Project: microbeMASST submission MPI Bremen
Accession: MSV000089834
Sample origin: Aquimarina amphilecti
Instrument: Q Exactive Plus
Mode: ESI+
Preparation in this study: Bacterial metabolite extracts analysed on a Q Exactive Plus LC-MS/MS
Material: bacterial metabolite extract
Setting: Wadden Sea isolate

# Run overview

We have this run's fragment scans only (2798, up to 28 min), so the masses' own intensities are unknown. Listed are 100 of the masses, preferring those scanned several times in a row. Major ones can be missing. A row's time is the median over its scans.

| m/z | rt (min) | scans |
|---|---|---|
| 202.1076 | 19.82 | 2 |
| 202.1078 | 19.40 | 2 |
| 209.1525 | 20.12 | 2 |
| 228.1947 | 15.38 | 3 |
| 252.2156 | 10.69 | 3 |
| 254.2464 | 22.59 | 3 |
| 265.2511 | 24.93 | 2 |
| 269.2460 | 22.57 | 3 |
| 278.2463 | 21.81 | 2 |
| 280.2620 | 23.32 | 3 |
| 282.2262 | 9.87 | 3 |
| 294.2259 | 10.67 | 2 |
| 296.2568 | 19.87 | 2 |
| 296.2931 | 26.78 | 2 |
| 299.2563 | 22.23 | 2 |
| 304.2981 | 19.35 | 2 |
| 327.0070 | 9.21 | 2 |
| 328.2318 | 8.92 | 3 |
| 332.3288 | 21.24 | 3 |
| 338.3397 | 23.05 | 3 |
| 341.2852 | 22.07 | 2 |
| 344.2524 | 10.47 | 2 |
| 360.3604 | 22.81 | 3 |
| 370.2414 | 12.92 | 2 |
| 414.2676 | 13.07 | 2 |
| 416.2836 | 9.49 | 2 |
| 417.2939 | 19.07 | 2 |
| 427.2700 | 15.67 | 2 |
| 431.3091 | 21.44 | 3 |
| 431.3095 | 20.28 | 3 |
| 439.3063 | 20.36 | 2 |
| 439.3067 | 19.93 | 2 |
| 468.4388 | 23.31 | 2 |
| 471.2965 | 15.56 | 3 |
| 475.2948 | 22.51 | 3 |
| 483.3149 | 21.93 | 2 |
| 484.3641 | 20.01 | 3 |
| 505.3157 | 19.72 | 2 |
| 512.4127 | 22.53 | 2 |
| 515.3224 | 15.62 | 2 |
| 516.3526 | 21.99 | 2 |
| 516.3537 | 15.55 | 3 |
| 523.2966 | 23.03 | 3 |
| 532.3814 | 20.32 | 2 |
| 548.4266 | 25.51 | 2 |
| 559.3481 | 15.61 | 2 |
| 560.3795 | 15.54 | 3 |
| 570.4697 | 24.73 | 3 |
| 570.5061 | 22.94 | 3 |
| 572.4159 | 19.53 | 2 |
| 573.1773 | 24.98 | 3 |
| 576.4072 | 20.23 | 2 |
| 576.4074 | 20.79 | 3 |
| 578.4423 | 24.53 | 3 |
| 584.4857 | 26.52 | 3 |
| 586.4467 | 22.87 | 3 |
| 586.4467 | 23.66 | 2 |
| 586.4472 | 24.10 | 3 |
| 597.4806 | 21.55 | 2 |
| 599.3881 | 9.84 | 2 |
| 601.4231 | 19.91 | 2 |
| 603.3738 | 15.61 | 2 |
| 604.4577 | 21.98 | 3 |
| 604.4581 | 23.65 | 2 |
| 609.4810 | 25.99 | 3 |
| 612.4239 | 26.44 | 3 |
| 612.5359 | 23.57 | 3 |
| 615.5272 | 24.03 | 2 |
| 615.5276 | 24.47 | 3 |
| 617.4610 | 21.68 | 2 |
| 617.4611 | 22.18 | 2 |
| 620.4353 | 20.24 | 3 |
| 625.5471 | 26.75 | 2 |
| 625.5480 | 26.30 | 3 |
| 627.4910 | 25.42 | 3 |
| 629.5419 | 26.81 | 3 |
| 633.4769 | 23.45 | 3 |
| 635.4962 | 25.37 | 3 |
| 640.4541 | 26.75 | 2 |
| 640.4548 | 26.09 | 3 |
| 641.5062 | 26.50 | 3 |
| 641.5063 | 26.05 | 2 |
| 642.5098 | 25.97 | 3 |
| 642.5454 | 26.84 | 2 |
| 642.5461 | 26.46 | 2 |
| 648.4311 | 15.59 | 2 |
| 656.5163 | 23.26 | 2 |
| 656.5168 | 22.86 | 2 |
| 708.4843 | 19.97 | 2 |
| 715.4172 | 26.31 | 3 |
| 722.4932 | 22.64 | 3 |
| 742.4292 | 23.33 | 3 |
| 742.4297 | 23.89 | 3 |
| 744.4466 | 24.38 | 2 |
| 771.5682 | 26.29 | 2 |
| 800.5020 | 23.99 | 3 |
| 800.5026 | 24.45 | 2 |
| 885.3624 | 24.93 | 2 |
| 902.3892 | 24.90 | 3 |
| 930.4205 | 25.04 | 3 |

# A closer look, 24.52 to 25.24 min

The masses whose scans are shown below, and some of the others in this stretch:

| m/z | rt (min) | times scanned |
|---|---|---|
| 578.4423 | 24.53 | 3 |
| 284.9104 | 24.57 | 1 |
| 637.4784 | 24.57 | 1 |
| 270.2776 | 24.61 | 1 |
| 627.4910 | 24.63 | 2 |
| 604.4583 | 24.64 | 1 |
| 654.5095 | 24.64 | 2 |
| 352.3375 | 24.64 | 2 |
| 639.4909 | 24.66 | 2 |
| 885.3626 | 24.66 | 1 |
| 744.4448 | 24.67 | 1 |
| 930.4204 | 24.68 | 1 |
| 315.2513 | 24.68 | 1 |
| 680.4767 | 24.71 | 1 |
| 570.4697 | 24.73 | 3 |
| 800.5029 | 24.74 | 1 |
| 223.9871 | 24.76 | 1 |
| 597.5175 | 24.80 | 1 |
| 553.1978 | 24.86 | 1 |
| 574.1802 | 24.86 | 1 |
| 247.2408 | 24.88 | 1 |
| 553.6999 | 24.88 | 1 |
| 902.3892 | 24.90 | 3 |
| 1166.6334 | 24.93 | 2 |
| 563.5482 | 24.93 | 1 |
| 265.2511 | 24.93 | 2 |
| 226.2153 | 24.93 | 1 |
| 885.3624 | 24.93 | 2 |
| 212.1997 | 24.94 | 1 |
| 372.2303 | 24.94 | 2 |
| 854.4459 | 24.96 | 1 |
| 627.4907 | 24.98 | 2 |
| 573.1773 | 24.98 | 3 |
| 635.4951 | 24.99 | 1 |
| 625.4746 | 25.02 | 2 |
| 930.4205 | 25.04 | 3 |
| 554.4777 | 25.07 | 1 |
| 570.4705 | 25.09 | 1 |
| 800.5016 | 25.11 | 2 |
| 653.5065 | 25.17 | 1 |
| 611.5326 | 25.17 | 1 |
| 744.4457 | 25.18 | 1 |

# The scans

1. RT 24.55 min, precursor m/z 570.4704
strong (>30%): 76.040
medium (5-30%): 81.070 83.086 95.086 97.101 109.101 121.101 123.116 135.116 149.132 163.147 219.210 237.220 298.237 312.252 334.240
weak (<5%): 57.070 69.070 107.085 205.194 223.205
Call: Ion C33H64NO6+, likely [M+H]+ of C33H63NO6; structure open. (p = 0.80). Likely class: Carboxylic acids and derivatives.
Peak formulas, by exact mass: 69.070 C5H9+; 76.040 C2H6NO2+; 81.070 C6H9+; 83.086 C6H11+; 95.086 C7H11+; 97.101 C7H13+; 109.101 C8H13+; 121.101 C9H13+; 123.116 C9H15+; 135.116 C10H15+; 149.132 C11H17+; 163.147 C12H19+; 219.210 C16H27+; 237.220 C16H29O+; 298.237 C17H32NO3+; 312.252 C18H34NO3+

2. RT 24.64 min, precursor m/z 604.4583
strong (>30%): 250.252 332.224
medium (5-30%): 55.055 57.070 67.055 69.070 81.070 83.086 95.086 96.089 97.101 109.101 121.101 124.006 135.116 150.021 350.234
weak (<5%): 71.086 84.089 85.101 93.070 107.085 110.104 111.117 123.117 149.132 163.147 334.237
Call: Ion C33H66NO6S+, likely [M+H]+ of C33H65NO6S; structure open. (p = 0.73).
Peak formulas, by exact mass: 55.055 C4H7+; 57.070 C4H9+; 67.055 C5H7+; 69.070 C5H9+; 71.086 C5H11+; 81.070 C6H9+; 83.086 C6H11+; 93.070 C7H9+; 95.086 C7H11+; 97.101 C7H13+; 107.085 C8H11+; 109.101 C8H13+; 111.117 C8H15+; 121.101 C9H13+; 123.117 C9H15+; 124.006 C2H6NO3S+; 135.116 C10H15+; 149.132 C11H17+; 150.021 C4H8NO3S+; 250.252 C17H32N+; 332.224 C17H34NO3S+; 350.234 C17H36NO4S+
Chance of each structure for C33H65NO6S [M+H]+: CC(C)CCCCCCCCCC=CC(O)C(CS(=O)(=O)O)NC(=O)C(O)CCCCCCCCCCCC(C)C (in silico) (0.16); something else (0.84)

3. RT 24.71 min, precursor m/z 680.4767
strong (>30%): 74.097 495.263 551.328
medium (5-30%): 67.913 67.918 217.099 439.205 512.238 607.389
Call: Composition C42H67NO4P+; not identified further. This ion alone may not settle the call. (p = 0.92).
Peak formulas, by exact mass: 217.099 C10H18O3P+; 551.328 C34H48O4P+; 607.389 C38H56O4P+ loss of C4H11N

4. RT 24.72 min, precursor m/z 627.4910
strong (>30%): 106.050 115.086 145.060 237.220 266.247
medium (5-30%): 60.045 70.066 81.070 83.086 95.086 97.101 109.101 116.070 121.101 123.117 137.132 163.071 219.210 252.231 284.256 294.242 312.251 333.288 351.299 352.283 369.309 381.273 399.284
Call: Ion C35H67N2O7+, likely [M+H]+ of C35H66N2O7; structure open. (p = 0.99). Likely class: Carboxylic acids and derivatives.
Peak formulas, by exact mass: 60.045 C2H6NO+; 70.066 C4H8N+; 81.070 C6H9+; 83.086 C6H11+; 95.086 C7H11+; 97.101 C7H13+; 106.050 C3H8NO3+; 109.101 C8H13+; 115.086 C5H11N2O+; 116.070 C5H10NO2+; 121.101 C9H13+; 123.117 C9H15+; 137.132 C10H17+; 145.060 C5H9N2O3+; 163.071 C5H11N2O4+; 219.210 C16H27+; 237.220 C16H29O+; 252.231 C16H30NO+; 266.247 C17H32NO+; 294.242 C18H32NO2+; 333.288 C21H37N2O+; 351.299 C21H39N2O2+; 352.283 C21H38NO3+; 369.309 C21H41N2O3+; 381.273 C21H37N2O4+; 399.284 C21H39N2O5+
Chance of each structure for C35H66N2O7 [M+H]+: NAGlySer 14:0/16:0, CCCCCCCCCCCCCC(=O)OC(CCCCCCCC)CCCCCCC(=O)NCC(=O)NC(CO)C(=O)O (0.09); CC(C)CCCCCCCCCCC(=O)OC(CCCCCCCCCCC(C)C)CC(=O)NCC(=O)NC(CO)C(=O)O (in silico) (0.05); CCCCCCCCCCCCCC(=O)OC(CCCCCCCCCCCCC)CC(=O)NCC(=O)NC(CO)C(=O)O (in silico) (0.03); something else (0.83)

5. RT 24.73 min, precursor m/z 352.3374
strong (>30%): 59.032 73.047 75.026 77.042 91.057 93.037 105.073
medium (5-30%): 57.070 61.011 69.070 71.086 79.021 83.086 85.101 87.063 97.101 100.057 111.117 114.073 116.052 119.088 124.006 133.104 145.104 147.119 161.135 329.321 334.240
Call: Low-mass fragments fit 111.117 C8H15+, 97.101 C7H13+, 85.101 C6H13+, 83.086 C6H11+, 71.086 C5H11+, 69.070 C5H9+.

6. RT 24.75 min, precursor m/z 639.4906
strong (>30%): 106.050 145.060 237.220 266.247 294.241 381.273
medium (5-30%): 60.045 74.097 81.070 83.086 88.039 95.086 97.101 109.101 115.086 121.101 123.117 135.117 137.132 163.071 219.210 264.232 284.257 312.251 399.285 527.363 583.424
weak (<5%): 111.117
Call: Ion C36H67N2O7+, likely [M+H]+ of C36H66N2O7; structure open. (p = 0.98). Likely class: Carboxylic acids and derivatives.
Peak formulas, by exact mass: 60.045 C2H6NO+; 74.097 C4H12N+; 81.070 C6H9+; 83.086 C6H11+; 88.039 C3H6NO2+; 95.086 C7H11+; 97.101 C7H13+; 106.050 C3H8NO3+; 109.101 C8H13+; 115.086 C5H11N2O+; 121.101 C9H13+; 123.117 C9H15+; 135.117 C10H15+; 137.132 C10H17+; 145.060 C5H9N2O3+; 163.071 C5H11N2O4+; 219.210 C16H27+; 237.220 C16H29O+; 264.232 C17H30NO+; 266.247 C17H32NO+; 284.257 C17H34NO2+; 294.241 C18H32NO2+; 399.285 C21H39N2O5+

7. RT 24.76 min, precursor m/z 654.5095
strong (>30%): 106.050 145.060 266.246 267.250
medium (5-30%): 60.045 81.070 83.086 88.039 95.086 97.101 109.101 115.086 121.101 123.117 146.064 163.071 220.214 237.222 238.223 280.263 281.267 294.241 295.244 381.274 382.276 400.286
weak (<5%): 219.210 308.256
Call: [M+H]+ of C37H68N2O7; a weak lead is CCCC=CCCCCCCCC(=O)OC(CCCCCCCCCC)CCCCCCCC(=O)NCC(=O)NC(CO)C(=O)O or something close to it. (p = 0.52) Likely class: Carboxylic acids and derivatives. The selected precursor is its M+1 isotope peak.

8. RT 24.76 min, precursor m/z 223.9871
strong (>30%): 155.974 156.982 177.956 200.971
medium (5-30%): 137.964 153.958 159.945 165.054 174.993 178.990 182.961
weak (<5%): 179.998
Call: Reads as inorganic or metal-containing ion. (p = 0.80)

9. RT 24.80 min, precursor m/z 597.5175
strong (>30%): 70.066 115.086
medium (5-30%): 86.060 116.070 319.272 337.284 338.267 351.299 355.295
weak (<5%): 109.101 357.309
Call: Ion C35H69N2O5+, likely [M+H]+ of C35H68N2O5; structure open. (p = 0.99). Likely class: Carboxylic acids and derivatives.
Peak formulas, by exact mass: 70.066 C4H8N+; 86.060 C4H8NO+; 109.101 C8H13+; 115.086 C5H11N2O+; 116.070 C5H10NO2+; 337.284 C20H37N2O2+; 351.299 C21H39N2O2+; 355.295 C20H39N2O3+
Chance of each structure for C35H68N2O5 [M+H]+: CCCCCCCCCCCCC(CC(=O)NC(CCCN)C(=O)O)OC(=O)CCCCCCCCCCCC(C)C (in silico) (0.10); CC(C)CCCCCCCCCCCC(=O)OC(CCCCCCCCCC(C)C)CC(=O)NC(CCCN)C(=O)O (in silico) (0.05); CCCCCCCCCCCCCCC(=O)OC(CCCCCCC)CCCCCCC(=O)NC(CCCN)C(=O)O (0.03); 5-amino-2-(9-undecanoyloxynonadecanoylamino)pentanoic acid, CCCCCCCCCCC(=O)OC(CCCCCCCCCC)CCCCCCCC(=O)NC(CCCN)C(=O)O (0.03); something else (0.79)

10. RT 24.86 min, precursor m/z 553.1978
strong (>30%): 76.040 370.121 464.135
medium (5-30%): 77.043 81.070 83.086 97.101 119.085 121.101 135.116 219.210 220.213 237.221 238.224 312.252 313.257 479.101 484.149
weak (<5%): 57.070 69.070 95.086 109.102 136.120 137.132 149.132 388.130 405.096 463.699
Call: Low-mass fragments fit 135.116 C10H15+, 121.101 C9H13+, 119.085 C9H11+, 97.101 C7H13+, 83.086 C6H11+, 81.070 C6H9+, 76.040 C2H6NO2+.

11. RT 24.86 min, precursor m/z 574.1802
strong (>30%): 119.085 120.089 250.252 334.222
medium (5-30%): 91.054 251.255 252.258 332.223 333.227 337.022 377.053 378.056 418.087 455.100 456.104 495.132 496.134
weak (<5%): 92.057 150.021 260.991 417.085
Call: Low-mass fragments fit 119.085 C9H11+, 91.054 C7H7+.

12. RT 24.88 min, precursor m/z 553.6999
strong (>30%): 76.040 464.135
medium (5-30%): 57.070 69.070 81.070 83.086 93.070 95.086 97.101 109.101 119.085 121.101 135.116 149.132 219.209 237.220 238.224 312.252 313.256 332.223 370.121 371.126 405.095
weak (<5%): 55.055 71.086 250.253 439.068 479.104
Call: Low-mass fragments fit 149.132 C11H17+, 135.116 C10H15+, 121.101 C9H13+, 119.085 C9H11+, 109.101 C8H13+, 97.101 C7H13+, 95.086 C7H11+, 93.070 C7H9+, 83.086 C6H11+, 81.070 C6H9+, 76.040 C2H6NO2+, 69.070 C5H9+, 57.070 C4H9+.

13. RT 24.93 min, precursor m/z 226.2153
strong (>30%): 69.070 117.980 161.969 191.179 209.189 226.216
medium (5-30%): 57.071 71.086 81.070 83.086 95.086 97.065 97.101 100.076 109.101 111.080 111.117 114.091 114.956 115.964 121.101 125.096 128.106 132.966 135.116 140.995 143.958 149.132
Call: Best ion formula, uncertain: C14H28NO+. (p = 0.85).
Peak formulas, by exact mass: 57.071 C4H9+; 69.070 C5H9+; 71.086 C5H11+; 81.070 C6H9+; 83.086 C6H11+; 95.086 C7H11+; 97.065 C6H9O+; 97.101 C7H13+; 100.076 C5H10NO+; 109.101 C8H13+; 111.080 C7H11O+; 111.117 C8H15+; 114.091 C6H12NO+; 121.101 C9H13+; 125.096 C8H13O+; 128.106 C7H14NO+ loss of C7H14; 149.132 C11H17+; 191.179 C14H23+ loss of H2O + NH3; 209.189 C14H25O+ loss of NH3; 226.216 C14H28NO+ precursor

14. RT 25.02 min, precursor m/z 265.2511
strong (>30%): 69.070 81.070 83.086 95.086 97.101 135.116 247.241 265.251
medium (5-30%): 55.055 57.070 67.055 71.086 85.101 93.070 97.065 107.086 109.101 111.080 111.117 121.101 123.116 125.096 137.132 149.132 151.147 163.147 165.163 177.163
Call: Composition C18H33O+; not identified further. (p = 1.00). Likely class: Fatty Acyls.
Peak formulas, by exact mass: 55.055 C4H7+; 57.070 C4H9+; 67.055 C5H7+; 69.070 C5H9+; 71.086 C5H11+; 81.070 C6H9+; 83.086 C6H11+; 85.101 C6H13+; 93.070 C7H9+; 95.086 C7H11+; 97.065 C6H9O+; 97.101 C7H13+; 107.086 C8H11+; 109.101 C8H13+; 111.080 C7H11O+; 111.117 C8H15+; 121.101 C9H13+; 123.116 C9H15+; 125.096 C8H13O+; 135.116 C10H15+; 137.132 C10H17+; 149.132 C11H17+; 151.147 C11H19+; 163.147 C12H19+; 165.163 C12H21+; 177.163 C13H21+ loss of C5H12O; 247.241 C18H31+ loss of H2O; 265.251 C18H33O+ precursor

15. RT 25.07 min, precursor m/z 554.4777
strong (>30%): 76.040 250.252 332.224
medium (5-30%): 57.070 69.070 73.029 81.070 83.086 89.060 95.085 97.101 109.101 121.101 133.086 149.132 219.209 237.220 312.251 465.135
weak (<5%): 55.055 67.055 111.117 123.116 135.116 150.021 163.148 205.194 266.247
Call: Low-mass fragments fit 149.132 C11H17+, 133.086 C6H13O3+, 121.101 C9H13+, 109.101 C8H13+, 97.101 C7H13+, 95.085 C7H11+, 89.060 C4H9O2+, 83.086 C6H11+, 81.070 C6H9+, 76.040 C2H6NO2+, 73.029 C3H5O2+, 69.070 C5H9+, 57.070 C4H9+. Possible markers: 133.086 (polyethylene glycol unit), 89.060 (polyethylene glycol unit).

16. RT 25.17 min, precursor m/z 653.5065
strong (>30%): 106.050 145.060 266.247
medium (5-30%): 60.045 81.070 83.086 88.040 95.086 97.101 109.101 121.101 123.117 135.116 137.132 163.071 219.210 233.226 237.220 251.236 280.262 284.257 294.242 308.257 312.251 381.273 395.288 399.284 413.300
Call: Ion C37H69N2O7+, likely [M+H]+ of C37H68N2O7; structure open. (p = 1.00). Likely class: Carboxylic acids and derivatives.
Peak formulas, by exact mass: 60.045 C2H6NO+; 81.070 C6H9+; 83.086 C6H11+; 88.040 C3H6NO2+; 95.086 C7H11+; 97.101 C7H13+; 106.050 C3H8NO3+; 109.101 C8H13+; 121.101 C9H13+; 123.117 C9H15+; 135.116 C10H15+; 137.132 C10H17+; 145.060 C5H9N2O3+; 163.071 C5H11N2O4+; 219.210 C16H27+; 233.226 C17H29+; 237.220 C16H29O+; 251.236 C17H31O+; 266.247 C17H32NO+; 280.262 C18H34NO+; 284.257 C17H34NO2+; 294.242 C18H32NO2+; 308.257 C19H34NO2+; 381.273 C21H37N2O4+; 395.288 C22H39N2O4+; 399.284 C21H39N2O5+; 413.300 C22H41N2O5+
Chance of each structure for C37H68N2O7 [M+H]+: CC(C)CCCCCCCC=CCCC(=O)OC(CCCCCCCCCCCC(C)C)CC(=O)NCC(=O)NC(CO)C(=O)O (0.20); CCCCCCC=CCCCCCCCC(=O)OC(CCCCCCCC)CCCCCCC(=O)NCC(=O)NC(CO)C(=O)O (0.16); something else (0.64)

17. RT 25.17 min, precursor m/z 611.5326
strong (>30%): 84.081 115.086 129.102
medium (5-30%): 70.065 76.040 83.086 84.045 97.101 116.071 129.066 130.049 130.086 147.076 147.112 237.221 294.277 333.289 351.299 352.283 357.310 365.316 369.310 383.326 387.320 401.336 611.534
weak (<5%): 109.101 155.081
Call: [M+H]+ of C36H70N2O5; a weak lead is 5-amino-2-(9-undecanoyloxyicosanoylamino)pentanoic acid, CCCCCCCCCCCC(CCCCCCCC(=O)NC(CCCN)C(=O)O)OC(=O)CCCCCCCCCC or something close to it. (p = 0.52). Likely class: Carboxylic acids and derivatives.
Peak formulas, by exact mass: 70.065 C4H8N+; 76.040 C2H6NO2+; 83.086 C6H11+; 84.045 C4H6NO+; 84.081 C5H10N+; 97.101 C7H13+; 109.101 C8H13+; 115.086 C5H11N2O+; 116.071 C5H10NO2+; 129.066 C5H9N2O2+; 129.102 C6H13N2O+; 130.049 C5H8NO3+; 130.086 C6H12NO2+; 147.076 C5H11N2O3+; 147.112 C6H15N2O2+; 155.081 C7H11N2O2+; 237.221 C16H29O+; 333.289 C21H37N2O+; 351.299 C21H39N2O2+; 352.283 C21H38NO3+; 357.310 C20H41N2O3+; 365.316 C22H41N2O2+; 369.310 C21H41N2O3+; 383.326 C22H43N2O3+; 387.320 C21H43N2O4+; 401.336 C22H45N2O4+; 611.534 C36H71N2O5+ precursor

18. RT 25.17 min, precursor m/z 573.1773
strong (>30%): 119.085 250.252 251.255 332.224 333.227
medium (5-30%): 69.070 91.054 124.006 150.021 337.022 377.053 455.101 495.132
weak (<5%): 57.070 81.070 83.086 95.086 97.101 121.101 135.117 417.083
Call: Losses from the precursor: C6H6 to 495.132. Low-mass fragments fit 119.085 C9H11+, 91.054 C7H7+, 69.070 C5H9+.

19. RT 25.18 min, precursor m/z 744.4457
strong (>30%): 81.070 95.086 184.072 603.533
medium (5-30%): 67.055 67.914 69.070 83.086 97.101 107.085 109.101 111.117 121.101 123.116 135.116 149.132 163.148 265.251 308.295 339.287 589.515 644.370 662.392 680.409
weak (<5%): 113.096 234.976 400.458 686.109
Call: Low-mass fragments fit 163.148 C12H19+, 149.132 C11H17+, 135.116 C10H15+, 123.116 C9H15+, 121.101 C9H13+, 111.117 C8H15+, 109.101 C8H13+, 107.085 C8H11+, 97.101 C7H13+, 95.086 C7H11+, 83.086 C6H11+, 81.070 C6H9+, 69.070 C5H9+, 67.055 C5H7+.

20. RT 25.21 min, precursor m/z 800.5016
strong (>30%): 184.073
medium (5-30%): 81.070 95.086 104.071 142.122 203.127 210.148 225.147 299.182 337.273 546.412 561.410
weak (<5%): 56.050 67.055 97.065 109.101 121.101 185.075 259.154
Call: A weak lead: PS 36:4;O, C42H74NO11P, [M+H]+. (p = 0.53).
Peak formulas, by exact mass: 81.070 C6H9+; 95.086 C7H11+; 104.071 C4H10NO2+; 109.101 C8H13+; 142.122 C8H16NO+; 184.073 C5H15NO4P+; 203.127 C10H19O4+; 210.148 C12H20NO2+; 225.147 C13H21O3+; 337.273 C21H37O3+

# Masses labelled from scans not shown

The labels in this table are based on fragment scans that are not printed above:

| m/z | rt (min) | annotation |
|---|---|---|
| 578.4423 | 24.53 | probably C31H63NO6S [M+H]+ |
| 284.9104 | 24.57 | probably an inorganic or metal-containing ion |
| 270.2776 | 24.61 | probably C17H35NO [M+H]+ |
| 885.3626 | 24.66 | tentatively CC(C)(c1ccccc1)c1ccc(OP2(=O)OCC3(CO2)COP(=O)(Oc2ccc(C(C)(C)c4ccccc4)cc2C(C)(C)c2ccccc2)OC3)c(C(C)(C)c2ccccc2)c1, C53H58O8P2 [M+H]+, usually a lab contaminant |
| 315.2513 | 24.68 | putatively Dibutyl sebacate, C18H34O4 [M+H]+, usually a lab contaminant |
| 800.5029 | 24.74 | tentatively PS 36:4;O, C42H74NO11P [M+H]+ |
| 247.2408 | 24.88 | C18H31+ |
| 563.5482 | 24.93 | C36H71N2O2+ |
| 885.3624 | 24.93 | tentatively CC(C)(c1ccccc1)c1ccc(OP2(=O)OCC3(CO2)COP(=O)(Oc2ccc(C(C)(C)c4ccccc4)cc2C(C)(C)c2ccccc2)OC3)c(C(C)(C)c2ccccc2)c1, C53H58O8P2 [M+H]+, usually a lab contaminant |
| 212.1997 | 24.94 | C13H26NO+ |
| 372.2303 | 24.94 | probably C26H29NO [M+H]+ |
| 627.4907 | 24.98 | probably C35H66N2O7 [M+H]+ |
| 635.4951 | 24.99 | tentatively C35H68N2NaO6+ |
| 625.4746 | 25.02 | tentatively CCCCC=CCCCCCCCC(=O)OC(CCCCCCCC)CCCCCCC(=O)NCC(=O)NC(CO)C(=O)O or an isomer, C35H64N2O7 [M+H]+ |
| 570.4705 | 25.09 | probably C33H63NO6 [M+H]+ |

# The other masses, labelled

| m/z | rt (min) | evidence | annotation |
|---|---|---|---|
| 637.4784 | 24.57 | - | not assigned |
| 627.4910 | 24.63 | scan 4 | probably C35H66N2O7 [M+H]+ |
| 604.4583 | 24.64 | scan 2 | probably C33H65NO6S [M+H]+ |
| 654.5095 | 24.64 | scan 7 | perhaps an isotope peak of C37H69N2O7+ |
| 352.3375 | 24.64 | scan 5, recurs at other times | not assigned (perhaps background, or a peak's tail) |
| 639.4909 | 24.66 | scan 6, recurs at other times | probably C36H66N2O7 [M+H]+ (perhaps background, or a peak's tail) |
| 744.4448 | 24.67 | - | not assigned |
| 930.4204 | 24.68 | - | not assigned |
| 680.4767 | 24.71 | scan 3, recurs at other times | probably C42H67NO4P+ (perhaps background, or a peak's tail) |
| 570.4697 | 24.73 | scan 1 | probably C33H63NO6 [M+H]+ |
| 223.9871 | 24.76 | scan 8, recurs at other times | probably an inorganic or metal-containing ion (perhaps background, or a peak's tail) |
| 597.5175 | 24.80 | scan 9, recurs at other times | probably C35H68N2O5 [M+H]+ (perhaps background, or a peak's tail) |
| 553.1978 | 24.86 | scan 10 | not assigned |
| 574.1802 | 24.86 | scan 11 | not assigned |
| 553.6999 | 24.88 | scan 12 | not assigned |
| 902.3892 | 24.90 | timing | probably [M+NH4]+ of the molecule that gives 885.3624 (C53H58O8P2), usually a lab contaminant |
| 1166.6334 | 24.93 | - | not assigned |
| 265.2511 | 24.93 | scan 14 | C18H33O+ |
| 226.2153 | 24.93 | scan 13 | tentatively C14H28NO+ |
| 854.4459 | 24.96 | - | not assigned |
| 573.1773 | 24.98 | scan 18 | not assigned |
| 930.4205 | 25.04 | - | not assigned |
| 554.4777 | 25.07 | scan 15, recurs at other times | not assigned (perhaps background, or a peak's tail) |
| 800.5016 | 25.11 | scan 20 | tentatively PS 36:4;O, C42H74NO11P [M+H]+ |
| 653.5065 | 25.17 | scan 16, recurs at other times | probably C37H68N2O7 [M+H]+ (perhaps background, or a peak's tail) |
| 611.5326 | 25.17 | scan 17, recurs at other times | tentatively 5-amino-2-(9-undecanoyloxyicosanoylamino)pentanoic acid or an isomer, C36H70N2O5 [M+H]+ (perhaps background, or a peak's tail) |
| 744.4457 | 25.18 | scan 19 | not assigned |

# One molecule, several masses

- At 24.93 min, 2 masses probably come from one molecule, tentatively CC(C)(c1ccccc1)c1ccc(OP2(=O)OCC3(CO2)COP(=O)(Oc2ccc(C(C)(C)c4ccccc4)cc2C(C)(C)c2ccccc2)OC3)c(C(C)(C)c2ccccc2)c1 (C53H58O8P2), usually a lab contaminant: 885.3624 [M+H]+ and 902.3892 [M+NH4]+.